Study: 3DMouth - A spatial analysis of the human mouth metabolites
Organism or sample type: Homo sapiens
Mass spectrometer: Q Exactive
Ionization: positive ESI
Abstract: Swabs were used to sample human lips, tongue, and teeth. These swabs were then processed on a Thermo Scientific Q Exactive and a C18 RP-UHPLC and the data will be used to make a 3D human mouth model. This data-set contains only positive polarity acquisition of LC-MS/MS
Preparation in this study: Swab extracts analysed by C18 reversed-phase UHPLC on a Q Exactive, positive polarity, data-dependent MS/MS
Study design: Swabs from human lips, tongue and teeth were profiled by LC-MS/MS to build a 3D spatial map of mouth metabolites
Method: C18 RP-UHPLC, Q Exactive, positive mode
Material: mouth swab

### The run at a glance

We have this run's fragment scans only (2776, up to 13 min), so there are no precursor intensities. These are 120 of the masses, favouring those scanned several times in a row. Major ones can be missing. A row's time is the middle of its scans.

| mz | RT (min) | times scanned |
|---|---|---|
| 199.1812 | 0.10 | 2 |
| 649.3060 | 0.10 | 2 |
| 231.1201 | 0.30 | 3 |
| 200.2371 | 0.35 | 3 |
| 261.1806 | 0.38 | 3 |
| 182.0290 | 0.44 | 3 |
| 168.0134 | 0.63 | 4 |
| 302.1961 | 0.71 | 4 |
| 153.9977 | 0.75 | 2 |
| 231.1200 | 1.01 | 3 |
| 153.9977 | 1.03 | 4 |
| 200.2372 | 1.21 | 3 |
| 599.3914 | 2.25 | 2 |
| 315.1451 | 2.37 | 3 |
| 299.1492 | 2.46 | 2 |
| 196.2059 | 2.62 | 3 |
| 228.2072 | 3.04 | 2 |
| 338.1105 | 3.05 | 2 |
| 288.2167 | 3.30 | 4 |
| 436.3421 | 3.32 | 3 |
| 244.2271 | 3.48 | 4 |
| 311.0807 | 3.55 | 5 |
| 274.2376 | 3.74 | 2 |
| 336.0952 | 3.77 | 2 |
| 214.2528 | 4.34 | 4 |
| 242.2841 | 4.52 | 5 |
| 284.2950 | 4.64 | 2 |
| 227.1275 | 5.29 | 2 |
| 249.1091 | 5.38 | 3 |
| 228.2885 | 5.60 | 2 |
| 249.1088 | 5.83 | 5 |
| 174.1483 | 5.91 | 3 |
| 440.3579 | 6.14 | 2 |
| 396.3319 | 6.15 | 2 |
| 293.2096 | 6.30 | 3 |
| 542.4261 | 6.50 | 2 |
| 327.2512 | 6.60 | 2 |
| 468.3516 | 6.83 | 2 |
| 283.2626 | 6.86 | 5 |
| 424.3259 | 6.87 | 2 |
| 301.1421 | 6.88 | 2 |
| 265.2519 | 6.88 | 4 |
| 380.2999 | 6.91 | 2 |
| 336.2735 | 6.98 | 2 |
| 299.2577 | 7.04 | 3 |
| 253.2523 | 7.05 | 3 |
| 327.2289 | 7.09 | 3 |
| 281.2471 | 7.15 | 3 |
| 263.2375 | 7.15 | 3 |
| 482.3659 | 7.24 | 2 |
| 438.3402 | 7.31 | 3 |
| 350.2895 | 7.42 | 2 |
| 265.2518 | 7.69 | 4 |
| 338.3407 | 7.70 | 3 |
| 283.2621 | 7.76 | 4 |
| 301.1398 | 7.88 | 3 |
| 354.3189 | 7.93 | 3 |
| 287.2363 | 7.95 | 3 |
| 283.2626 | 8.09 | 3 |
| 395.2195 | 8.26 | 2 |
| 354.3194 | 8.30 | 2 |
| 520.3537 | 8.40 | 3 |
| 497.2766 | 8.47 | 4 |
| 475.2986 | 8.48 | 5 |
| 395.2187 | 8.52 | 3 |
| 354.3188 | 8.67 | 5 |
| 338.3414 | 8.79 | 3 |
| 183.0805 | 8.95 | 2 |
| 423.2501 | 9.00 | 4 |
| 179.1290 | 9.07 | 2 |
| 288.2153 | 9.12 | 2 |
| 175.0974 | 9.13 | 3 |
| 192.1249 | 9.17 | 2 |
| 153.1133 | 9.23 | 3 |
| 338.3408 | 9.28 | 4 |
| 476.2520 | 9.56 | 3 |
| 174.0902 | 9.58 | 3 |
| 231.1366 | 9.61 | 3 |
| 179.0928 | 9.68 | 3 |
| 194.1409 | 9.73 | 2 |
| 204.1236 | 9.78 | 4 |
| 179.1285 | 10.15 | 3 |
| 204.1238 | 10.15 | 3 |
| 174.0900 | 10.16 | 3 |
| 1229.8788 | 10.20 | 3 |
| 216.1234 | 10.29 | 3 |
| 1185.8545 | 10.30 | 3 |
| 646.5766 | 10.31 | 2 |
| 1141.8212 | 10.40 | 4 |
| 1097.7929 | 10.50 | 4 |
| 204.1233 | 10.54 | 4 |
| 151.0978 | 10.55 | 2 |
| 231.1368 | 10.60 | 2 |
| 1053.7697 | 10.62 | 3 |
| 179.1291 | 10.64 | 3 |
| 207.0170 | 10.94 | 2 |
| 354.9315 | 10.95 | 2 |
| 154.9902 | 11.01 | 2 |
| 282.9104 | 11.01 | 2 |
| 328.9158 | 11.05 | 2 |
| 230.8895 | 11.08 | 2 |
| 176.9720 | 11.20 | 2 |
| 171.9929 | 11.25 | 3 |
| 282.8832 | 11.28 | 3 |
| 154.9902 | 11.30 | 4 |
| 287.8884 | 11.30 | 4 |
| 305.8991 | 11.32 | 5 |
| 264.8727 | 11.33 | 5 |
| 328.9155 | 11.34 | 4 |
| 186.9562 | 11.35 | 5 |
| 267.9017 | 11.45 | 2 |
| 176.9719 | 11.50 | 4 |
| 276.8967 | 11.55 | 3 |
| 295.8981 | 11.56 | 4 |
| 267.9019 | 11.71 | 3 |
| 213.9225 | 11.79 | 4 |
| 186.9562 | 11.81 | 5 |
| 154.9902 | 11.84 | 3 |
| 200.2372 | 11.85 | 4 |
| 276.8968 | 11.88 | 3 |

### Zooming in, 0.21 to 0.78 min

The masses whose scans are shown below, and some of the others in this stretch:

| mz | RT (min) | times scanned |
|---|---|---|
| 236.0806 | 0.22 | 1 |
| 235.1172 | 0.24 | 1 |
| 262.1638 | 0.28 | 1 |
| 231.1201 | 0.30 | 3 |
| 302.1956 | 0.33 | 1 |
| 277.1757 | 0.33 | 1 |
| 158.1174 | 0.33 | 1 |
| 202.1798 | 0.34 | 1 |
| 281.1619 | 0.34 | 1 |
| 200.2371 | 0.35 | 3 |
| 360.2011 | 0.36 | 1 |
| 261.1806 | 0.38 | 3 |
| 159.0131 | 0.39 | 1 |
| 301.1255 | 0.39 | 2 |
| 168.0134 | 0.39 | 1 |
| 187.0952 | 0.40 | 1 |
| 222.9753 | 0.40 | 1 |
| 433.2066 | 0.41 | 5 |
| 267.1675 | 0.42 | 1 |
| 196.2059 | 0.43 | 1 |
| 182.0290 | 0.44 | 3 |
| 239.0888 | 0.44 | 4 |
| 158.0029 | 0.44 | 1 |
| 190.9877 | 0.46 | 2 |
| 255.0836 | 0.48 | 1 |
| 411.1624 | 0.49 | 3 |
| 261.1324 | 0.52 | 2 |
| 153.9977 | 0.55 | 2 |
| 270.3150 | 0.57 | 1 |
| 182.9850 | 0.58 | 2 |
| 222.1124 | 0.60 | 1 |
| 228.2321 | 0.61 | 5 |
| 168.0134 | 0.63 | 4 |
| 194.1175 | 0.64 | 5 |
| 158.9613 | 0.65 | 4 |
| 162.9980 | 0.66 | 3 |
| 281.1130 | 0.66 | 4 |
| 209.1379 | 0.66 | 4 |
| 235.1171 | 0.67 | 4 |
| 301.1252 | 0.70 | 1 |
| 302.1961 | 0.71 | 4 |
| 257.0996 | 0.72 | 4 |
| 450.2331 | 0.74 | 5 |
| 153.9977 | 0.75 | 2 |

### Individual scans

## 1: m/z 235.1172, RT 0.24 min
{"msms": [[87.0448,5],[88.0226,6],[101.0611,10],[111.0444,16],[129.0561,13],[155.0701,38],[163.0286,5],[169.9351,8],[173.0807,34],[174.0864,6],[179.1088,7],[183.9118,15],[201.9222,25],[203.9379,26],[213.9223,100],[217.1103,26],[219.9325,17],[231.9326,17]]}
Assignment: Likely formula C10H18O6 ([M+H]+, ion C10H19O6+). Much of the strong signal is not assigned to this ion.

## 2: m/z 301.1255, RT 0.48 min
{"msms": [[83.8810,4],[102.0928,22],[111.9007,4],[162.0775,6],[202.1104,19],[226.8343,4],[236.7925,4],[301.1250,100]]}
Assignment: Ion formula probably C10H17N6O5+. Another ion of the same compound would help confirm this.
Peaks: 102.0928: C5H12NO+ loss of C5H5N5O4; 301.1250: C10H17N6O5+ (precursor)

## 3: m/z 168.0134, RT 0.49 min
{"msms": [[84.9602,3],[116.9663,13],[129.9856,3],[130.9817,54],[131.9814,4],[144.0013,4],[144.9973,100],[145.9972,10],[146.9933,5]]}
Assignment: Reads as inorganic or metal-containing ion. A better scan would help confirm this.

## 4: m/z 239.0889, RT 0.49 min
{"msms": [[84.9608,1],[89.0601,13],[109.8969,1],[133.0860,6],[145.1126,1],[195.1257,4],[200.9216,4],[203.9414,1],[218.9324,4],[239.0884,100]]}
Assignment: [M+Na]+ of C10H16O5; best candidate, uncertain: Lactone G (AA-DEG), O=C1CCCCC(=O)OCCOCCO1. Another ion of the same compound would help confirm this.
Peaks: 89.0601: C4H9O2+ loss of C6H7NaO3; 133.0860: C6H13O3+ loss of C4H3NaO2; 239.0884: C10H16NaO5+ (precursor)

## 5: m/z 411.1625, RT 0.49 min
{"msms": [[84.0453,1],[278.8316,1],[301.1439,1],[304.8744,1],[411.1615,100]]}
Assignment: Ion formula probably C18H28NaO9+. Another ion of the same compound would help confirm this.

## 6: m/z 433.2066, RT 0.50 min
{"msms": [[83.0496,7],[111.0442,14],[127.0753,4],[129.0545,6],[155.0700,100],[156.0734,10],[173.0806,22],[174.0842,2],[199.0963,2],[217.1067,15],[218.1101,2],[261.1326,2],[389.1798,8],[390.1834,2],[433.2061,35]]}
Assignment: [M+H]+ of C20H32O10; best candidate, uncertain: 1,4,7,14,17,20-hexaoxacyclohexacosane-8,13,21,26-tetrone, O=C1CCCCC(=O)OCCOCCOC(=O)CCCCC(=O)OCCOCCO1.
Peaks: 83.0496: C5H7O+; 111.0442: C6H7O2+; 127.0753: C7H11O2+; 129.0545: C6H9O3+; 155.0700: C8H11O3+; 173.0806: C8H13O4+; 217.1067: C10H17O5+; 389.1798: C18H29O9+ loss of C2H4O; 433.2061: C20H33O10+ (precursor)
Possible structures for C20H32O10 [M+H]+ (probability): 0.67 1,4,7,14,17,20-hexaoxacyclohexacosane-8,13,21,26-tetrone, O=C1CCCCC(=O)OCCOCCOC(=O)CCCCC(=O)OCCOCCO1; 0.33 none of these

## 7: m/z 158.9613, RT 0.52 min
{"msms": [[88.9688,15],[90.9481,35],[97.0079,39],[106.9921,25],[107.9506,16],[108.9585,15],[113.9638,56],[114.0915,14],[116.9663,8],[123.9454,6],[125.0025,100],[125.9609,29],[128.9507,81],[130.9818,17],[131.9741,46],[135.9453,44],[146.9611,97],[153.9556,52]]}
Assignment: Reads as salt cluster ion.

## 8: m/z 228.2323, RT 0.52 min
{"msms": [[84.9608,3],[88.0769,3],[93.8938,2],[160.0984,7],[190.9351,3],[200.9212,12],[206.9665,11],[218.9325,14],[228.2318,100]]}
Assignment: Reads as inorganic or metal-containing ion.

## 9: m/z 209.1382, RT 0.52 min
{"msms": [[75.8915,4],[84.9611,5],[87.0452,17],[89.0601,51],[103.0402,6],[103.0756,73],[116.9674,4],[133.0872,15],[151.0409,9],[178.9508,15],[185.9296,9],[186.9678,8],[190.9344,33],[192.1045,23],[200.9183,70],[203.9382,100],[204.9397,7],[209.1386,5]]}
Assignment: The ion is C9H21O5+. Much of the strong signal is not assigned to this ion.

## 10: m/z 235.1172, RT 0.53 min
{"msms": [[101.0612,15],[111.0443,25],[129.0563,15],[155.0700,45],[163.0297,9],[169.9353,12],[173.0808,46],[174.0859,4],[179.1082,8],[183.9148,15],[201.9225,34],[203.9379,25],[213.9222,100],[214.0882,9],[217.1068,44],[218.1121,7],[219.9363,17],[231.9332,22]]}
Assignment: Likely formula C10H18O6 ([M+H]+, ion C10H19O6+).

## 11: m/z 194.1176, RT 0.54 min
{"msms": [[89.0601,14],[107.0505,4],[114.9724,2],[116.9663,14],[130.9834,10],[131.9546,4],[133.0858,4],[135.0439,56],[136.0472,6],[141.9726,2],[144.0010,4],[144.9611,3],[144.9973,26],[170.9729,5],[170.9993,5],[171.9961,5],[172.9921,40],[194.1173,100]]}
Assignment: Ion formula probably C11H16NO2+.

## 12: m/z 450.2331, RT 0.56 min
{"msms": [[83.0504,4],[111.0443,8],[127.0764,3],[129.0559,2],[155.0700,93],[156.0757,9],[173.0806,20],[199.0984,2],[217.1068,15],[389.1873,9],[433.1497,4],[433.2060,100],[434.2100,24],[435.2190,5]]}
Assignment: Likely 1,4,7,14,17,20-hexaoxacyclohexacosane-8,13,21,26-tetrone, O=C1CCCCC(=O)OCCOCCOC(=O)CCCCC(=O)OCCOCCO1 (C20H32O10, [M+NH4]+).
Peaks: 83.0504: C5H7O+; 111.0443: C6H7O2+; 155.0700: C8H11O3+; 173.0806: C8H13O4+; 217.1068: C10H17O5+; 433.2060: C20H33O10+ loss of NH3
Possible structures for C20H32O10 [M+NH4]+ (probability): 0.74 1,4,7,14,17,20-hexaoxacyclohexacosane-8,13,21,26-tetrone, O=C1CCCCC(=O)OCCOCCOC(=O)CCCCC(=O)OCCOCCO1; 0.26 none of these

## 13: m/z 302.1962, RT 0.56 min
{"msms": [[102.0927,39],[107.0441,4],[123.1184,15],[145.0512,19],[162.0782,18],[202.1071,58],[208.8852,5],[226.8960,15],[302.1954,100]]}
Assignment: [M+H]+ of C15H27NO5; best candidate, uncertain: CC1(C)CC(O)CC(C)(C)N1CCOC(=O)CCC(=O)O.
Peaks: 102.0927: C5H12NO+; 123.1184: C9H15+ loss of C6H13NO5; 145.0512: C6H9O4+ loss of C9H19NO; 162.0782: C6H12NO4+ loss of C9H16O; 202.1071: C9H16NO4+ loss of C6H12O; 302.1954: C15H28NO5+ (precursor)
Possible structures for C15H27NO5 [M+H]+ (probability): 0.52 CC1(C)CC(O)CC(C)(C)N1CCOC(=O)CCC(=O)O; 0.48 none of these

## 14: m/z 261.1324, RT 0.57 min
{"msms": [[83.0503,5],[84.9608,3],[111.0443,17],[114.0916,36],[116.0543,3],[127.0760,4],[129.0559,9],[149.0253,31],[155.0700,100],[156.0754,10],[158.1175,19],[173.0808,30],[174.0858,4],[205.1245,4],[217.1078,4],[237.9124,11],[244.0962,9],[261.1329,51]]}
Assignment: Probably not a sample metabolite as such: magnesium adduct ion, MgC12H19N3O2+.

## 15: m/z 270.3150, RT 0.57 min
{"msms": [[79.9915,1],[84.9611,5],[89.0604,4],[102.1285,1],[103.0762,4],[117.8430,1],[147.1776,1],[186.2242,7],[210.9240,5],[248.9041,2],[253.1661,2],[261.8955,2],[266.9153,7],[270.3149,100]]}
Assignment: Ion formula probably C18H40N+.

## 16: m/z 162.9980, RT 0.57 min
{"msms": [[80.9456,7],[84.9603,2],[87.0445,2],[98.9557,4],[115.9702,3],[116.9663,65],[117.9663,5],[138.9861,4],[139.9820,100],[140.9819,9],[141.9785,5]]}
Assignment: Reads as inorganic or metal-containing ion.

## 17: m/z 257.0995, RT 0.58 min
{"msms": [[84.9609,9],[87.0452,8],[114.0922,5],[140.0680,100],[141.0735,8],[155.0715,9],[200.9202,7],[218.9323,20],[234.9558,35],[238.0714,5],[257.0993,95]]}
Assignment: The ion is C10H18NaO6+. Another ion of the same compound would help confirm this. Much of the strong signal is not assigned to this ion.

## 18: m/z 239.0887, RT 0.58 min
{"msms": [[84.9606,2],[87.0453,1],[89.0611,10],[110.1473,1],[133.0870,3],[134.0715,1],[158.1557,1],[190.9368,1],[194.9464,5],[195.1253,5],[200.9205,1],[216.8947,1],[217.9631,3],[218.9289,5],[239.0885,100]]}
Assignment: The ion is C10H16NaO5+. Another ion of the same compound would help confirm this.

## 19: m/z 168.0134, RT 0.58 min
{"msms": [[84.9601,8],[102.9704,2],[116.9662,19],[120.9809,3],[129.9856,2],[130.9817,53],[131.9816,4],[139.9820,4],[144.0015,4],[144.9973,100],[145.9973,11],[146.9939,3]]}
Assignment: Reads as inorganic or metal-containing ion. A better scan would help confirm this.

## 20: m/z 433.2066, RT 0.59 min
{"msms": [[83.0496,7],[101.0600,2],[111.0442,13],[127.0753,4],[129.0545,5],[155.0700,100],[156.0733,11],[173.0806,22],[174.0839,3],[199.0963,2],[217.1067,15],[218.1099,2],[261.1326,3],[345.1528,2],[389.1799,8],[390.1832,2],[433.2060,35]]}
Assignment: [M+H]+ of C20H32O10; best candidate, uncertain: 1,4,7,14,17,20-hexaoxacyclohexacosane-8,13,21,26-tetrone, O=C1CCCCC(=O)OCCOCCOC(=O)CCCCC(=O)OCCOCCO1.
Peaks: 83.0496: C5H7O+; 111.0442: C6H7O2+; 129.0545: C6H9O3+; 155.0700: C8H11O3+; 173.0806: C8H13O4+; 217.1067: C10H17O5+; 389.1799: C18H29O9+ loss of C2H4O; 433.2060: C20H33O10+ (precursor)
Possible structures for C20H32O10 [M+H]+ (probability): 0.67 1,4,7,14,17,20-hexaoxacyclohexacosane-8,13,21,26-tetrone, O=C1CCCCC(=O)OCCOCCOC(=O)CCCCC(=O)OCCOCCO1; 0.33 none of these

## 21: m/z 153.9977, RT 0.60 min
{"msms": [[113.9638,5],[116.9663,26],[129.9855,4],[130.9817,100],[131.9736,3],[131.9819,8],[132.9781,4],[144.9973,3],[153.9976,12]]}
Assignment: Reads as inorganic or metal-containing ion.

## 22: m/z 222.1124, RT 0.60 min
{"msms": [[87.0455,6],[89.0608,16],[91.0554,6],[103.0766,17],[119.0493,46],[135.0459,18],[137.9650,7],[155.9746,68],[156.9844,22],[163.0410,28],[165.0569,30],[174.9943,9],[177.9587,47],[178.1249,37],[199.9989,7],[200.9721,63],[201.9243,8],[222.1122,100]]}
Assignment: The ion is C12H16NO3+. A better scan would help confirm this.

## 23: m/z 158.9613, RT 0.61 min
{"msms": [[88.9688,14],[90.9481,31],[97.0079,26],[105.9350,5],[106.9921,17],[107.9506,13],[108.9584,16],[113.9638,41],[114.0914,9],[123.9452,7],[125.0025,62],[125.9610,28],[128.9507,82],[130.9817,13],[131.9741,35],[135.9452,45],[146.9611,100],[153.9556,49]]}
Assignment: Reads as inorganic or metal-containing ion.

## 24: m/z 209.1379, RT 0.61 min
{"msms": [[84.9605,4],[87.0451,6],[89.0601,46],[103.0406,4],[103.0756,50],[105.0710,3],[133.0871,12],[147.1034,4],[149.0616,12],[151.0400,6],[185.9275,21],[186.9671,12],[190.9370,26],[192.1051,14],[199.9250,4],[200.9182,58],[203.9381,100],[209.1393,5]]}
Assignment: The ion is C9H21O5+. Much of the strong signal is not assigned to this ion.

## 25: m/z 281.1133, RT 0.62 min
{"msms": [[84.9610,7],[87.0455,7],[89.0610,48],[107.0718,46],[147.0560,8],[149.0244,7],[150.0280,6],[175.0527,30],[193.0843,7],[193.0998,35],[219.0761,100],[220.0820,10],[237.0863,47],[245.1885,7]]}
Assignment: Ion formula probably C13H17N2O5+. A better scan would help confirm this.
Peaks: 87.0455: C4H7O2+ loss of C9H10N2O3; 89.0610: C4H9O2+ loss of C9H8N2O3; 107.0718: C4H11O3+ loss of C9H6N2O2; 147.0560: C8H7N2O+ loss of C5H10O4; 149.0244: C8H5O3+ loss of C5H12N2O2; 175.0527: C9H7N2O2+ loss of C4H10O3; 193.0843: C6H13N2O5+ loss of C7H4; 193.0998: C10H13N2O2+ loss of C3H4O3; 219.0761: C11H11N2O3+ loss of C2H6O2; 237.0863: C11H13N2O4+ loss of C2H4O
Possible structures for C13H18N2O6 [M+H-H2O]+ (probability): 0.16 Cc1ccc(NC(=O)OCCO)cc1NC(=O)OCCO; 0.84 none of these

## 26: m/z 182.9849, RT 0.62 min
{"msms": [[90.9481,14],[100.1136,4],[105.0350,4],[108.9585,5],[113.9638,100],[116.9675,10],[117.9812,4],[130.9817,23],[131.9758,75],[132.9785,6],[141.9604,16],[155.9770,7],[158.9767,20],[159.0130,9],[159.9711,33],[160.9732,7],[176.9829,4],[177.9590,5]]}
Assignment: Reads as inorganic or metal-containing ion.

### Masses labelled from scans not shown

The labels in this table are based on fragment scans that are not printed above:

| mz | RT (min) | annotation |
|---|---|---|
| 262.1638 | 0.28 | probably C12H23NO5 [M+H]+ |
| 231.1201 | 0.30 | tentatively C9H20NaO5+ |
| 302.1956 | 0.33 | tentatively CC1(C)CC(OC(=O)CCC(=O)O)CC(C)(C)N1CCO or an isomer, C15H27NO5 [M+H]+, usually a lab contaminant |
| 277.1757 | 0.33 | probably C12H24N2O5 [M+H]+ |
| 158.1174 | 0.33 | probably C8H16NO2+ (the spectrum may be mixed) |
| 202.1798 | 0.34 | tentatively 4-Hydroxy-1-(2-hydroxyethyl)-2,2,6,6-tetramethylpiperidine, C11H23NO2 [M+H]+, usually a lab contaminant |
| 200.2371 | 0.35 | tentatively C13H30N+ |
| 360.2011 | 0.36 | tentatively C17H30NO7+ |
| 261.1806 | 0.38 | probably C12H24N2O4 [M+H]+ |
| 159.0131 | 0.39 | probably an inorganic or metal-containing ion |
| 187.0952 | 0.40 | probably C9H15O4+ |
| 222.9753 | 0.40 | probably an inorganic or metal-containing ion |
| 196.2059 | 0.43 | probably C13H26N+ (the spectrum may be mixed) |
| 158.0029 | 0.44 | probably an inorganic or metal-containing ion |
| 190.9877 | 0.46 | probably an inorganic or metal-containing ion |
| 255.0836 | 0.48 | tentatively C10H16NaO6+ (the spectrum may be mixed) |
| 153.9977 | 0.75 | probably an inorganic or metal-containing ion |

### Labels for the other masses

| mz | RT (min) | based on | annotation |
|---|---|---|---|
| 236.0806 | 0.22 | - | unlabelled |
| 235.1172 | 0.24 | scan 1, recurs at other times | probably C10H18O6 [M+H]+ (the spectrum may be mixed) (perhaps background, or a peak's tail) |
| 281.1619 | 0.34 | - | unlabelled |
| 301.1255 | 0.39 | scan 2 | tentatively C10H17N6O5+ |
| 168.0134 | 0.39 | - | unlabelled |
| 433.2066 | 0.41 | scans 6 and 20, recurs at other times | tentatively 1,4,7,14,17,20-hexaoxacyclohexacosane-8,13,21,26-tetrone, C20H32O10 [M+H]+, usually a lab contaminant (perhaps background, or a peak's tail) |
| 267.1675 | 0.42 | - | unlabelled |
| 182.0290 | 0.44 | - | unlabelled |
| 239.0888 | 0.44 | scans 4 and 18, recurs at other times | tentatively Lactone G (AA-DEG), C10H16O5 [M+Na]+, usually a lab contaminant (perhaps background, or a peak's tail) |
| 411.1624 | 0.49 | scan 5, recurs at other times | tentatively C18H28NaO9+ (perhaps background, or a peak's tail) |
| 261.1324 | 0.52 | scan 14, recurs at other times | probably a magnesium adduct ion (perhaps background, or a peak's tail) |
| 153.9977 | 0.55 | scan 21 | probably an inorganic or metal-containing ion |
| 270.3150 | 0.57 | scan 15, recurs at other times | tentatively C18H40N+ (perhaps background, or a peak's tail) |
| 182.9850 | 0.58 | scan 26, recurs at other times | probably an inorganic or metal-containing ion (perhaps background, or a peak's tail) |
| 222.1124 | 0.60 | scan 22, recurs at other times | probably C12H16NO3+ (perhaps background, or a peak's tail) |
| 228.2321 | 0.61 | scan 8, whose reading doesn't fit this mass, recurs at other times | unlabelled (perhaps background, or a peak's tail) |
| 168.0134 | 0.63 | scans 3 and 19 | probably an inorganic or metal-containing ion |
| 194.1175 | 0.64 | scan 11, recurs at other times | tentatively C11H16NO2+ (perhaps background, or a peak's tail) |
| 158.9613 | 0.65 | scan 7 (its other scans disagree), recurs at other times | probably a salt cluster ion (perhaps background, or a peak's tail) |
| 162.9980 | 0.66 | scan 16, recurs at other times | probably an inorganic or metal-containing ion (perhaps background, or a peak's tail) |
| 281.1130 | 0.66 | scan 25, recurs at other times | tentatively C13H17N2O5+ (perhaps background, or a peak's tail) |
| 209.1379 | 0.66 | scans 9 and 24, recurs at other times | probably C9H21O5+ (the spectrum may be mixed) (perhaps background, or a peak's tail) |
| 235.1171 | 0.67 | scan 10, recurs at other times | probably C10H18O6 [M+H]+ (perhaps background, or a peak's tail) |
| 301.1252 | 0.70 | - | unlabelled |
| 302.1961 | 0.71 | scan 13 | tentatively CC1(C)CC(O)CC(C)(C)N1CCOC(=O)CCC(=O)O, C15H27NO5 [M+H]+, usually a lab contaminant |
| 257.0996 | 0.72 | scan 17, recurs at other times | probably C10H18NaO6+ (the spectrum may be mixed) (perhaps background, or a peak's tail) |
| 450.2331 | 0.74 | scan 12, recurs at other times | likely 1,4,7,14,17,20-hexaoxacyclohexacosane-8,13,21,26-tetrone, C20H32O10 [M+NH4]+, usually a lab contaminant (perhaps background, or a peak's tail) |